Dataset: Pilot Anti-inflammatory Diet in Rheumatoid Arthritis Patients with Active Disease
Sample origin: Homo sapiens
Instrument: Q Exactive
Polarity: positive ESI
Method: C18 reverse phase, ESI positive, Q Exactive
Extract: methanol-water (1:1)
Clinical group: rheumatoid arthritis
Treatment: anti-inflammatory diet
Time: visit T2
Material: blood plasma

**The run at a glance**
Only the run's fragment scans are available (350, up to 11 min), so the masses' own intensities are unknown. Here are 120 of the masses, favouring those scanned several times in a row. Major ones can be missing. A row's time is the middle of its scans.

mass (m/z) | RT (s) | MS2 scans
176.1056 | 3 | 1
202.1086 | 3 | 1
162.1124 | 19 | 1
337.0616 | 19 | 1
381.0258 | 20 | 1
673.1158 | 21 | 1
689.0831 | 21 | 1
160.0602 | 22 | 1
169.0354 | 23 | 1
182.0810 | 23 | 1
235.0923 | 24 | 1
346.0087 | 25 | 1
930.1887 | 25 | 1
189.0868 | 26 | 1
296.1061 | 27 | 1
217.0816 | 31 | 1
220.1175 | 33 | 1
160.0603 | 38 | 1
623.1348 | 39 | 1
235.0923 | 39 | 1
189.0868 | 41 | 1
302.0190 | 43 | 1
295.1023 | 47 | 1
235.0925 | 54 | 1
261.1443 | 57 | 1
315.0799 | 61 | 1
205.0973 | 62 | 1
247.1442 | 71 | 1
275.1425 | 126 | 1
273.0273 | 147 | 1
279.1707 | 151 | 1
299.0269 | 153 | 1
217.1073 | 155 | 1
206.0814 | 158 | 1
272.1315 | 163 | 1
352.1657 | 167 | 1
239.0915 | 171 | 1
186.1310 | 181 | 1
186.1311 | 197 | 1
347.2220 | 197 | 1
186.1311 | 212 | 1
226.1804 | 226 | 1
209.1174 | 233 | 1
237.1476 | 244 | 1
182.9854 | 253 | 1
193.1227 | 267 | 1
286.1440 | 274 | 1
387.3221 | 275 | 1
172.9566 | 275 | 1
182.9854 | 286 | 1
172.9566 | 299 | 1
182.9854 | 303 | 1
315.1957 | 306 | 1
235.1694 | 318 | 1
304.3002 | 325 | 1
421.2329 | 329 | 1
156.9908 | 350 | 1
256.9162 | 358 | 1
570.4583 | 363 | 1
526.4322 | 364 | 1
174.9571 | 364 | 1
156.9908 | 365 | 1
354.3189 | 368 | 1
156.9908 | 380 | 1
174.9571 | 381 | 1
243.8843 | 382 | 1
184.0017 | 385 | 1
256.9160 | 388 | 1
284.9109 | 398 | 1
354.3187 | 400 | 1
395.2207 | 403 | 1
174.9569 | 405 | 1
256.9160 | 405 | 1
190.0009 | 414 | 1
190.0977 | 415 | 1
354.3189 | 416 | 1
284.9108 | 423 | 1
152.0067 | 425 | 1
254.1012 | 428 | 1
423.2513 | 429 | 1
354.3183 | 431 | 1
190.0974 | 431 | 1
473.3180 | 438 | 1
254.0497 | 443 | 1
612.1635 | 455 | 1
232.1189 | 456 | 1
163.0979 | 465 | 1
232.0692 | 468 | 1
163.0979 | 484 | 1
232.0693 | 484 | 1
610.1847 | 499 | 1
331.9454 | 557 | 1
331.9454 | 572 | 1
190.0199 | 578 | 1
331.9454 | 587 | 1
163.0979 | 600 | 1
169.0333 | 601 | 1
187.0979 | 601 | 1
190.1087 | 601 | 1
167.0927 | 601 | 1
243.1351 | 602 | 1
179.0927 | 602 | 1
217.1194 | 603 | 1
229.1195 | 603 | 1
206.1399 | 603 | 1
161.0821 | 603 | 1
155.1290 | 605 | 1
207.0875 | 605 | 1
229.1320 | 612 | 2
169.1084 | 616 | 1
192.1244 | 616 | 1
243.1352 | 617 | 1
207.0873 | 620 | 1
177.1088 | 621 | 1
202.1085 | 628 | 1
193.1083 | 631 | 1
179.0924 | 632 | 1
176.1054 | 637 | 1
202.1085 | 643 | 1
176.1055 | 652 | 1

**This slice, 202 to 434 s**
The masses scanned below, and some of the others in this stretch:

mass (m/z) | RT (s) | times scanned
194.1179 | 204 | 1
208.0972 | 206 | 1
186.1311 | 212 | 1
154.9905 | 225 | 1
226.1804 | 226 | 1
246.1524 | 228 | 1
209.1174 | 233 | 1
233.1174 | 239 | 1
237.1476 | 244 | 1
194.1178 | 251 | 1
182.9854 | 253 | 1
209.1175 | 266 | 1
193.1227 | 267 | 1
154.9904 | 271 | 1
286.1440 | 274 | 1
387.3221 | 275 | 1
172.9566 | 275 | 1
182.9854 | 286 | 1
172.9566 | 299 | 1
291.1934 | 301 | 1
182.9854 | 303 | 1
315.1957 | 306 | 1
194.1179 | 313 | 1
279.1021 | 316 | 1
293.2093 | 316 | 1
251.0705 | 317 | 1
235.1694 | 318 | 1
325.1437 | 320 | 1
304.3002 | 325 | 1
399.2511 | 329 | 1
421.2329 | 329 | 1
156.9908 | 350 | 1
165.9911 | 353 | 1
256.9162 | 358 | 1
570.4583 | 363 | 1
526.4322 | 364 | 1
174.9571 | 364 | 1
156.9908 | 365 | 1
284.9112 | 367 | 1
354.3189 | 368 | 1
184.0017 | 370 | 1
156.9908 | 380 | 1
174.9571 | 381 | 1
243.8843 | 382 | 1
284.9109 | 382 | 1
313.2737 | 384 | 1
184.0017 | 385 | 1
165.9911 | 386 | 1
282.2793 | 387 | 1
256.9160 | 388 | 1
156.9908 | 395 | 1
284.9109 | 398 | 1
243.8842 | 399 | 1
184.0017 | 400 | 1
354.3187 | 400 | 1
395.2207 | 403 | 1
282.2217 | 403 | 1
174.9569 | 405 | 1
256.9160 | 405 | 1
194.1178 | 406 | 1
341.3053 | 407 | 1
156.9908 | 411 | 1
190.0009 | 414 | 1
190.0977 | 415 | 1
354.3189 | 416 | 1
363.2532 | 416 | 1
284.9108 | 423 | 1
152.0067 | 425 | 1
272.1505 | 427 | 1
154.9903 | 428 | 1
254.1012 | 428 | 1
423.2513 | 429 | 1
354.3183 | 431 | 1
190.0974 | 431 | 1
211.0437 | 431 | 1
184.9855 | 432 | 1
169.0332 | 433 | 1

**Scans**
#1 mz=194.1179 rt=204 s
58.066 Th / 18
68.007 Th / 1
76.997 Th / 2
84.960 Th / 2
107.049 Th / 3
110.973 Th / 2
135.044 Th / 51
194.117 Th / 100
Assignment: Tentatively (4-carboxyphenyl)methyl-trimethylazanium, C[N+](C)(C)Cc1ccc(C(=O)O)cc1 (C11H16NO2, [M]+).
Peaks: m/z 194.117 C11H16NO2+ precursor; m/z 135.044 C8H7O2+ loss of C3H9N; m/z 107.049 C7H7O+ loss of C4H9NO; m/z 58.066 C3H8N+ loss of C8H8O2
Possible structures for C11H16NO2 [M]+ (probability): (4-carboxyphenyl)methyl-trimethylazanium, C[N+](C)(C)Cc1ccc(C(=O)O)cc1: 0.58; (3-carboxyphenyl)methyl-trimethylazanium, C[N+](C)(C)Cc1cccc(C(=O)O)c1: 0.06; something else: 0.36

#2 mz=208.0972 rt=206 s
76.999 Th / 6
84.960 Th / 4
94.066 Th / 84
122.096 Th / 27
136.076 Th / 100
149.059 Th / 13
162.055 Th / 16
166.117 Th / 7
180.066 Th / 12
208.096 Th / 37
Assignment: Tentatively ethyl 4-acetamidobenzoate, CCOC(=O)c1ccc(NC(C)=O)cc1 (C11H13NO3, [M+H]+). Class: Benzene and substituted derivatives.
Peaks: m/z 208.096 C11H14NO3+ precursor; m/z 180.066 C9H10NO3+ loss of C2H4; m/z 162.055 C9H8NO2+ loss of C2H6O; m/z 149.059 C9H9O2+ loss of C2H5NO; m/z 136.076 C8H10NO+ loss of C3H4O2; m/z 122.096 C8H12N+ loss of C3H2O3; m/z 94.066 C6H8N+ loss of C5H6O3
Possible structures for C11H13NO3 [M+H]+ (probability): ethyl 4-acetamidobenzoate, CCOC(=O)c1ccc(NC(C)=O)cc1: 0.69; something else: 0.31

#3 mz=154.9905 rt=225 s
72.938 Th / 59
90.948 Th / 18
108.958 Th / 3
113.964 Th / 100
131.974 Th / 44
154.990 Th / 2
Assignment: Likely inorganic or metal-containing ion.

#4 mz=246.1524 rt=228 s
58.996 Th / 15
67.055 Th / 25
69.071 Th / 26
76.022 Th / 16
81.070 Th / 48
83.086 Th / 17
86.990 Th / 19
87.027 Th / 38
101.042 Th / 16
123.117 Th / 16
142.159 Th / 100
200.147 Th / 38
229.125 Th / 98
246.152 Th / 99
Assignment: Likely 2-octyl-1,3-thiazolidine-4-carboxylic acid, CCCCCCCCC1NC(C(=O)O)CS1 (C12H23NO2S, [M+H]+). Class: Carboxylic acids and derivatives.
Peaks: m/z 246.152 C12H24NO2S+ precursor; m/z 229.125 C12H21O2S+ loss of NH3; m/z 200.147 C11H22NS+ loss of CH2O2; m/z 142.159 C9H20N+ loss of C3H4O2S; m/z 123.117 C9H15+ loss of C3H9NO2S; m/z 101.042 C5H9S+ loss of C7H15NO2; m/z 87.027 C4H7S+ loss of C8H17NO2; m/z 86.990 C3H3OS+ loss of C9H21NO; m/z 83.086 C6H11+ loss of C6H13NO2S; m/z 81.070 C6H9+ loss of C6H15NO2S; m/z 76.022 C2H6NS+ loss of C10H18O2; m/z 69.071 C5H9+ loss of C7H15NO2S; m/z 67.055 C5H7+ loss of C7H17NO2S; m/z 58.996 C2H3S+ loss of C10H21NO2
Possible structures for C12H23NO2S [M+H]+ (probability): 2-octyl-1,3-thiazolidine-4-carboxylic acid, CCCCCCCCC1NC(C(=O)O)CS1: 0.70; something else: 0.30

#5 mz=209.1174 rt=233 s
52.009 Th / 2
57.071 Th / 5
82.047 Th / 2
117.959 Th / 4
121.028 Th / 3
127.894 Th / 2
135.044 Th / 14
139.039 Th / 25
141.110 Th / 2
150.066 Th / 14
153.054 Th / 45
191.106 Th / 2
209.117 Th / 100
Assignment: C12H17O3+; most likely C12H16O3 as [M+H]+. No structure assigned.
Peaks: m/z 209.117 C12H17O3+ precursor; m/z 191.106 C12H15O2+ loss of H2O; m/z 153.054 C8H9O3+ loss of C4H8; m/z 139.039 C7H7O3+ loss of C5H10; m/z 135.044 C8H7O2+ loss of C4H10O; m/z 121.028 C7H5O2+ loss of C5H12O; m/z 57.071 C4H9+ loss of C8H8O3

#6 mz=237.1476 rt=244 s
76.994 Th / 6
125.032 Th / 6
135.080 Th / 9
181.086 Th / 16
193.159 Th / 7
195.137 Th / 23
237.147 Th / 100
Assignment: Ion formula probably C14H21O3+. This scan alone may not settle the call.
Peaks: m/z 237.147 C14H21O3+ precursor; m/z 195.137 C12H19O2+ loss of C2H2O; m/z 193.159 C13H21O+ loss of CO2; m/z 181.086 C10H13O3+ loss of C4H8; m/z 135.080 C9H11O+ loss of C5H10O2

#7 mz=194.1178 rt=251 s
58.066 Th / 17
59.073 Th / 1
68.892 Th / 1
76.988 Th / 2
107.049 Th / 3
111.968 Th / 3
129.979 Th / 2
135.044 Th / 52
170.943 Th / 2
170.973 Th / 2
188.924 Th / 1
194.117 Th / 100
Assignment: Tentatively (4-carboxyphenyl)methyl-trimethylazanium, C[N+](C)(C)Cc1ccc(C(=O)O)cc1 (C11H16NO2, [M]+).
Peaks: m/z 194.117 C11H16NO2+ precursor; m/z 135.044 C8H7O2+ loss of C3H9N; m/z 107.049 C7H7O+ loss of C4H9NO; m/z 58.066 C3H8N+ loss of C8H8O2
Possible structures for C11H16NO2 [M]+ (probability): (4-carboxyphenyl)methyl-trimethylazanium, C[N+](C)(C)Cc1ccc(C(=O)O)cc1: 0.58; (3-carboxyphenyl)methyl-trimethylazanium, C[N+](C)(C)Cc1cccc(C(=O)O)c1: 0.06; something else: 0.36

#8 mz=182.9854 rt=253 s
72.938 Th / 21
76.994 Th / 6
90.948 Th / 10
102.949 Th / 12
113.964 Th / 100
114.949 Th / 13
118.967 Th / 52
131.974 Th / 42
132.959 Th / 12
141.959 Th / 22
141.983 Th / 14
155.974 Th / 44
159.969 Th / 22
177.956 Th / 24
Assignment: Likely inorganic or metal-containing ion.

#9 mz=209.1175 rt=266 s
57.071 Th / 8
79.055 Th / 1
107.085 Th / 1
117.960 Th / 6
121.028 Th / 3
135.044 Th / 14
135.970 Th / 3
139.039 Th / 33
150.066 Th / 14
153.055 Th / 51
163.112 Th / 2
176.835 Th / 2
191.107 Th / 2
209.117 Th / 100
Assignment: C12H17O3+; most likely C12H16O3 as [M+H]+. No structure assigned.
Peaks: m/z 209.117 C12H17O3+ precursor; m/z 153.055 C8H9O3+ loss of C4H8; m/z 139.039 C7H7O3+ loss of C5H10; m/z 135.044 C8H7O2+ loss of C4H10O; m/z 121.028 C7H5O2+ loss of C5H12O; m/z 57.071 C4H9+ loss of C8H8O3

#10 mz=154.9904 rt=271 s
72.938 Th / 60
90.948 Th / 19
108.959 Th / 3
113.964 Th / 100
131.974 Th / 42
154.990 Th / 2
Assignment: Likely inorganic or metal-containing ion.

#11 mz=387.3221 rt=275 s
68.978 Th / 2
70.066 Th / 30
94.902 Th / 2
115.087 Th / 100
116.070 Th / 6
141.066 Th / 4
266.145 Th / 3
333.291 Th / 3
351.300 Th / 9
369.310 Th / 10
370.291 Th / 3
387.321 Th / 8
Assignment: Tentatively 3-hydroxyhexadecanoyl ornithine, CCCCCCCCCCCCCC(O)CC(=O)NC(CCCN)C(=O)O or a related isomer (C21H42N2O4, [M+H]+). Class: Carboxylic acids and derivatives.
Peaks: m/z 387.321 C21H43N2O4+ precursor; m/z 351.300 C21H39N2O2+ loss of 2 H2O; m/z 116.070 C5H10NO2+; m/z 115.087 C5H11N2O+; m/z 70.066 C4H8N+

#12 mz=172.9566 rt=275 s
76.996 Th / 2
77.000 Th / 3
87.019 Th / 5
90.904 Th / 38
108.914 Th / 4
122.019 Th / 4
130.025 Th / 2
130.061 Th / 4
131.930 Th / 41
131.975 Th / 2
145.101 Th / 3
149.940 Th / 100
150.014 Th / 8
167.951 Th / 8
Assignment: Likely inorganic or metal-containing ion.

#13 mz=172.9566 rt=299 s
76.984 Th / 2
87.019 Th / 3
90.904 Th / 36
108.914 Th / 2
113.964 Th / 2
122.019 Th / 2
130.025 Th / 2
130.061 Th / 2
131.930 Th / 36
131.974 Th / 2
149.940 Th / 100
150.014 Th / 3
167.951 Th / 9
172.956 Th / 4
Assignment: Likely inorganic or metal-containing ion.

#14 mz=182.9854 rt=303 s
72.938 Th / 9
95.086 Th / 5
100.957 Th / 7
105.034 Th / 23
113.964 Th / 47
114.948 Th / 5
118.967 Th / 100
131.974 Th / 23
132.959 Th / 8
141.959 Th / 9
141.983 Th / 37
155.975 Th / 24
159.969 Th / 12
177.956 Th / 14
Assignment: Likely inorganic or metal-containing ion.

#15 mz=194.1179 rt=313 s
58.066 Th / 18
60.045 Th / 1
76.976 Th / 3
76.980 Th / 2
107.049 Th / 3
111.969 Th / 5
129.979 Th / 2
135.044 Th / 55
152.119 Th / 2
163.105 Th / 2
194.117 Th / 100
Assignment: Tentatively (4-carboxyphenyl)methyl-trimethylazanium, C[N+](C)(C)Cc1ccc(C(=O)O)cc1 (C11H16NO2, [M]+).
Peaks: m/z 194.117 C11H16NO2+ precursor; m/z 135.044 C8H7O2+ loss of C3H9N; m/z 107.049 C7H7O+ loss of C4H9NO; m/z 58.066 C3H8N+ loss of C8H8O2
Possible structures for C11H16NO2 [M]+ (probability): (4-carboxyphenyl)methyl-trimethylazanium, C[N+](C)(C)Cc1ccc(C(=O)O)cc1: 0.58; (3-carboxyphenyl)methyl-trimethylazanium, C[N+](C)(C)Cc1cccc(C(=O)O)c1: 0.06; something else: 0.36

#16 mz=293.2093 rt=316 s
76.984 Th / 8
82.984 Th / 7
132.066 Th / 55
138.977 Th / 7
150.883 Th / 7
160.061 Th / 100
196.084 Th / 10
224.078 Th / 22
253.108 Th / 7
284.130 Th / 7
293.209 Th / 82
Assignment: Ion formula probably C16H30NaO3+. Another ion of the same compound would help confirm this. Some main peaks are unassigned, so the spectrum may be mixed.

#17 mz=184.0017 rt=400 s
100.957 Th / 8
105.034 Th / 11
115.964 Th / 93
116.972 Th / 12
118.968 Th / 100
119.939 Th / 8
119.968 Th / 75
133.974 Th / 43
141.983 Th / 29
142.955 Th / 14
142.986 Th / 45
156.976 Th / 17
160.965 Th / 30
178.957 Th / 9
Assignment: Likely inorganic or metal-containing ion.

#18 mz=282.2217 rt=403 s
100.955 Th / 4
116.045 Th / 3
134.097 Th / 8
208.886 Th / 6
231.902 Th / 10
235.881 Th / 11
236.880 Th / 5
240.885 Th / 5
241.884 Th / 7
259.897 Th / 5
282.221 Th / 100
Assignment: Ion formula probably C20H28N+.

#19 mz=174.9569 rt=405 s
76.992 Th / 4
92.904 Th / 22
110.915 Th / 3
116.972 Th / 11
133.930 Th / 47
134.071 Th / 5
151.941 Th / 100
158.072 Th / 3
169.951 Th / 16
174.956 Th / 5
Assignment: Likely inorganic or metal-containing ion.

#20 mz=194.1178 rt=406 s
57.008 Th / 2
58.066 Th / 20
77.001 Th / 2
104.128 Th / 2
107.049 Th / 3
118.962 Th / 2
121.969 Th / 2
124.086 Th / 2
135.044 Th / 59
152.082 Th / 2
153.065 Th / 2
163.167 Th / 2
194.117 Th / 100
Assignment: Tentatively (4-carboxyphenyl)methyl-trimethylazanium, C[N+](C)(C)Cc1ccc(C(=O)O)cc1 (C11H16NO2, [M]+).
Peaks: m/z 194.117 C11H16NO2+ precursor; m/z 135.044 C8H7O2+ loss of C3H9N; m/z 107.049 C7H7O+ loss of C4H9NO; m/z 58.066 C3H8N+ loss of C8H8O2
Possible structures for C11H16NO2 [M]+ (probability): (4-carboxyphenyl)methyl-trimethylazanium, C[N+](C)(C)Cc1ccc(C(=O)O)cc1: 0.57; (3-carboxyphenyl)methyl-trimethylazanium, C[N+](C)(C)Cc1cccc(C(=O)O)c1: 0.06; something else: 0.37

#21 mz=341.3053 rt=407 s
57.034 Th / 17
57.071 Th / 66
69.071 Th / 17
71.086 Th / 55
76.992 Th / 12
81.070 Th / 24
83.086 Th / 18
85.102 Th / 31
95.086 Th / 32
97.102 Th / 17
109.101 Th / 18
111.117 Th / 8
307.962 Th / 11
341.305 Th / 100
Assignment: Probably MG 18:0, C21H42O4, as [M+H-H2O]+.
Peaks: m/z 341.305 C21H41O3+ precursor; m/z 111.117 C8H15+; m/z 109.101 C8H13+; m/z 97.102 C7H13+; m/z 95.086 C7H11+; m/z 85.102 C6H13+; m/z 83.086 C6H11+; m/z 81.070 C6H9+; m/z 71.086 C5H11+; m/z 69.071 C5H9+; m/z 57.071 C4H9+; m/z 57.034 C3H5O+

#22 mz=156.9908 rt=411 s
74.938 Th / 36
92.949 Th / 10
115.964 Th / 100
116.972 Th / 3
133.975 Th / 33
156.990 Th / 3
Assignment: Likely inorganic or metal-containing ion.

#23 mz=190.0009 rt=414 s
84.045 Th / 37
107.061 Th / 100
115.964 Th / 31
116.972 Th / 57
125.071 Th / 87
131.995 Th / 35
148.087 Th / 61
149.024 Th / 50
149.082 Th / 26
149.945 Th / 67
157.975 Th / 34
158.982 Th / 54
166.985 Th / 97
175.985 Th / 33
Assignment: Neutral losses: CH4O to 157.975. Formula: undetermined. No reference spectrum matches.

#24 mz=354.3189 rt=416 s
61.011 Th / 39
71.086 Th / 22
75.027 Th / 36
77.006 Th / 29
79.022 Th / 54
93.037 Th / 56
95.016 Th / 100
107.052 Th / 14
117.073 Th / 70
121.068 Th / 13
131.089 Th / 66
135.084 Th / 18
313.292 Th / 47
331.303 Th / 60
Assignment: Formula: undetermined. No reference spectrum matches.

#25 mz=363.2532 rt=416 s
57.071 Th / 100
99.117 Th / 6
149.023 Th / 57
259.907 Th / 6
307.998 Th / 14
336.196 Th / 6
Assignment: Tentatively Diheptyl phthalate, CCCCCCCOC(=O)c1ccccc1C(=O)OCCCCCCC or a related isomer (C22H34O4, [M+H]+). Class: Benzene and substituted derivatives.
Peaks: m/z 149.023 C8H5O3+; m/z 99.117 C7H15+; m/z 57.071 C4H9+

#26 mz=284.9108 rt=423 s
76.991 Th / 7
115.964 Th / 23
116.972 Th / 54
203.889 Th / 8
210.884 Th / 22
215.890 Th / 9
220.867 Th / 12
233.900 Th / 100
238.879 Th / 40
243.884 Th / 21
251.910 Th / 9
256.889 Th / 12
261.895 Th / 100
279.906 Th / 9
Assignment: Likely inorganic or metal-containing ion.

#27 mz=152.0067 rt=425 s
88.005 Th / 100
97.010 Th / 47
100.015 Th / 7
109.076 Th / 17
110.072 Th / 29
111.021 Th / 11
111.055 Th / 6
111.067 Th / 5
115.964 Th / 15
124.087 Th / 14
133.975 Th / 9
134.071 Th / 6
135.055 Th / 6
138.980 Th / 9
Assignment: Ion formula probably C3H3N3NaO3+. Another ion of the same compound would help confirm this. Some main peaks are unassigned, so the spectrum may be mixed.

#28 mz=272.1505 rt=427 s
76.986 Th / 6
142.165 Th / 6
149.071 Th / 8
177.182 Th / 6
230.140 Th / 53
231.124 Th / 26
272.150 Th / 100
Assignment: Neutral losses: C2H2O to 230.140. Formula: undetermined. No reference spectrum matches.

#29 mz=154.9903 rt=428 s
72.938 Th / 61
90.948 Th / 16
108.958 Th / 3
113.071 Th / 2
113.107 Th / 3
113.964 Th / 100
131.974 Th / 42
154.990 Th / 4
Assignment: Likely inorganic or metal-containing ion.

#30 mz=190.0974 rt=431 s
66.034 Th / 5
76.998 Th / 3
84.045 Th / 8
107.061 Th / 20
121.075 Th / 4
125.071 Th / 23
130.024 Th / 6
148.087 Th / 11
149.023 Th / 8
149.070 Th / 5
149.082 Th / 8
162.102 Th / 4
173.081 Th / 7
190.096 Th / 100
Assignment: Neutral losses: CO to 162.102, C2H2O to 148.087. Tentative formulas, best first: C10H12N3O+, score 0.84. If right, neutral C10H11N3O, [M+H]+. Assuming C10H12N3O+: fragments: 162.102 C9H12N3+, 149.070 C8H9N2O+, 148.087 C8H10N3+, 125.071 C6H9N2O+, 121.075 C7H9N2+, 107.061 C6H7N2+, 84.045 C4H6NO+, 66.034 C4H4N+. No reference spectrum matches.

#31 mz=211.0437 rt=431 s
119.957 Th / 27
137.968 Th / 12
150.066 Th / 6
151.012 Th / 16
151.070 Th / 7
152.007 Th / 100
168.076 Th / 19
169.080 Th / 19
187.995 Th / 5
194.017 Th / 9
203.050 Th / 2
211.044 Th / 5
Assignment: Tentative formulas, best first: C6H16BrN2O+, score 0.12. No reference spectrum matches.

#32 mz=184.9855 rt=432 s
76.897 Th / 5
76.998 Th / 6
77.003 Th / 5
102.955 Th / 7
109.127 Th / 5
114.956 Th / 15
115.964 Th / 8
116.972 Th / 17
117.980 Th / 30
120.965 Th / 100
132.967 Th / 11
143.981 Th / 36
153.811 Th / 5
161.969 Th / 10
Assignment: Likely inorganic or metal-containing ion. This scan alone may not settle the call.

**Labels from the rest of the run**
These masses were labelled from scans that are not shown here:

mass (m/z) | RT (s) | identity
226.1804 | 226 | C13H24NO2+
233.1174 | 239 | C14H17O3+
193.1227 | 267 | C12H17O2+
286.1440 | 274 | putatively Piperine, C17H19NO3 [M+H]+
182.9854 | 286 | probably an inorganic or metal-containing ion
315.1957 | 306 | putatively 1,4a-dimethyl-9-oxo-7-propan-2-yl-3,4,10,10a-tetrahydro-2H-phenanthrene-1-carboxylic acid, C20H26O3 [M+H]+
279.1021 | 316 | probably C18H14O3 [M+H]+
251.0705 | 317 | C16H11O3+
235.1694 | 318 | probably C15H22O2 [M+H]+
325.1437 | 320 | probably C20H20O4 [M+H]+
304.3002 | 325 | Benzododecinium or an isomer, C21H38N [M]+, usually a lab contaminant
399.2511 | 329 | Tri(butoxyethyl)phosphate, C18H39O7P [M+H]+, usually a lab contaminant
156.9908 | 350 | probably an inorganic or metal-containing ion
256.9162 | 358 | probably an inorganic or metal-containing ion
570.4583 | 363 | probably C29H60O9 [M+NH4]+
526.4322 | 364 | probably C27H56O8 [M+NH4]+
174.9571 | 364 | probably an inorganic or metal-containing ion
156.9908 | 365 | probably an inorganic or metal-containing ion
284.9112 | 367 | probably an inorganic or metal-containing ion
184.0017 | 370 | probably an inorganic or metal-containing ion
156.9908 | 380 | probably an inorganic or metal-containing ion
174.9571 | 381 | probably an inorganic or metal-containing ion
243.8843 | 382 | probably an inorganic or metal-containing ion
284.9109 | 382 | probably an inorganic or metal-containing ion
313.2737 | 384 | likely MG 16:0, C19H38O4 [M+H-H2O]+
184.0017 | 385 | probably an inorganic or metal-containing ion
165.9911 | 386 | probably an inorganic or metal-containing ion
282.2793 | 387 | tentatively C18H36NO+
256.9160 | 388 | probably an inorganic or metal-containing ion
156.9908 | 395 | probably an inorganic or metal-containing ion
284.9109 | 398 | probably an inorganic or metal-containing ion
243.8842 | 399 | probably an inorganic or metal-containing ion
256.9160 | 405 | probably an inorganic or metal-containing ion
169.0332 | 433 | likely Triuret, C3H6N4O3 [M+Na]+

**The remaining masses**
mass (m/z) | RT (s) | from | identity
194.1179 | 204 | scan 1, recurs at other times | tentatively (4-carboxyphenyl)methyl-trimethylazanium, C11H16NO2 [M]+, usually a lab contaminant (perhaps background, or a peak's tail)
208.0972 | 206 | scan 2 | tentatively ethyl 4-acetamidobenzoate, C11H13NO3 [M+H]+
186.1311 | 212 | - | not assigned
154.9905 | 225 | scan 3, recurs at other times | probably an inorganic or metal-containing ion (perhaps background, or a peak's tail)
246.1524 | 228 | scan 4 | likely 2-octyl-1,3-thiazolidine-4-carboxylic acid, C12H23NO2S [M+H]+
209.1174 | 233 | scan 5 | probably C12H16O3 [M+H]+
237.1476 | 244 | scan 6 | tentatively C14H21O3+
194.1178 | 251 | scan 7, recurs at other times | tentatively (4-carboxyphenyl)methyl-trimethylazanium, C11H16NO2 [M]+, usually a lab contaminant (perhaps background, or a peak's tail)
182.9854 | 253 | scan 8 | probably an inorganic or metal-containing ion
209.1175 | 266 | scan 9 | probably C12H16O3 [M+H]+
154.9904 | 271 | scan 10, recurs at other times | probably an inorganic or metal-containing ion (perhaps background, or a peak's tail)
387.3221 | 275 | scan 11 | tentatively 3-hydroxyhexadecanoyl ornithine or an isomer, C21H42N2O4 [M+H]+
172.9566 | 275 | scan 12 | probably an inorganic or metal-containing ion
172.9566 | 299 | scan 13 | probably an inorganic or metal-containing ion
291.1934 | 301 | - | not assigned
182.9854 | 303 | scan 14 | probably an inorganic or metal-containing ion
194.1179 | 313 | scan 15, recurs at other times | tentatively (4-carboxyphenyl)methyl-trimethylazanium, C11H16NO2 [M]+, usually a lab contaminant (perhaps background, or a peak's tail)
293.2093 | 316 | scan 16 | tentatively C16H30NaO3+ (the spectrum may be mixed)
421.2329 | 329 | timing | probably [M+Na]+ of the molecule that gives 399.2511 (Tri(butoxyethyl)phosphate), usually a lab contaminant
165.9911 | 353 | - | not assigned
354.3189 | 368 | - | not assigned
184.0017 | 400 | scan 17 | probably an inorganic or metal-containing ion
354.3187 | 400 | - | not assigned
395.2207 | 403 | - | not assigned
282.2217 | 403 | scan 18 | tentatively C20H28N+
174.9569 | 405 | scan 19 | probably an inorganic or metal-containing ion
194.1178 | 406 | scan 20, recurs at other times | tentatively (4-carboxyphenyl)methyl-trimethylazanium, C11H16NO2 [M]+, usually a lab contaminant (perhaps background, or a peak's tail)
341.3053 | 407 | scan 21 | likely MG 18:0, C21H42O4 [M+H-H2O]+
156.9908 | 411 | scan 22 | probably an inorganic or metal-containing ion
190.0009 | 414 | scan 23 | not assigned
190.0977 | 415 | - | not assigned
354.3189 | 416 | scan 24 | not assigned
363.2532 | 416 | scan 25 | tentatively Diheptyl phthalate or an isomer, C22H34O4 [M+H]+, usually a lab contaminant
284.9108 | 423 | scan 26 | probably an inorganic or metal-containing ion
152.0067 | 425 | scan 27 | tentatively C3H3N3NaO3+ (the spectrum may be mixed)
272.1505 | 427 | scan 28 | not assigned
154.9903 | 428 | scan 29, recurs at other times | probably an inorganic or metal-containing ion (perhaps background, or a peak's tail)
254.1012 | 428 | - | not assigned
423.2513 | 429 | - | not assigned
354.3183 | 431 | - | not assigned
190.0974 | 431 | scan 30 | not assigned
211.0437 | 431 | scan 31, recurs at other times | not assigned (perhaps background, or a peak's tail)
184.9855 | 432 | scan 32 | probably an inorganic or metal-containing ion

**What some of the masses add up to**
- At 329 s, 2 masses probably come from one molecule, Tri(butoxyethyl)phosphate (C18H39O7P), usually a lab contaminant: 399.2511 [M+H]+ and 421.2329 [M+Na]+.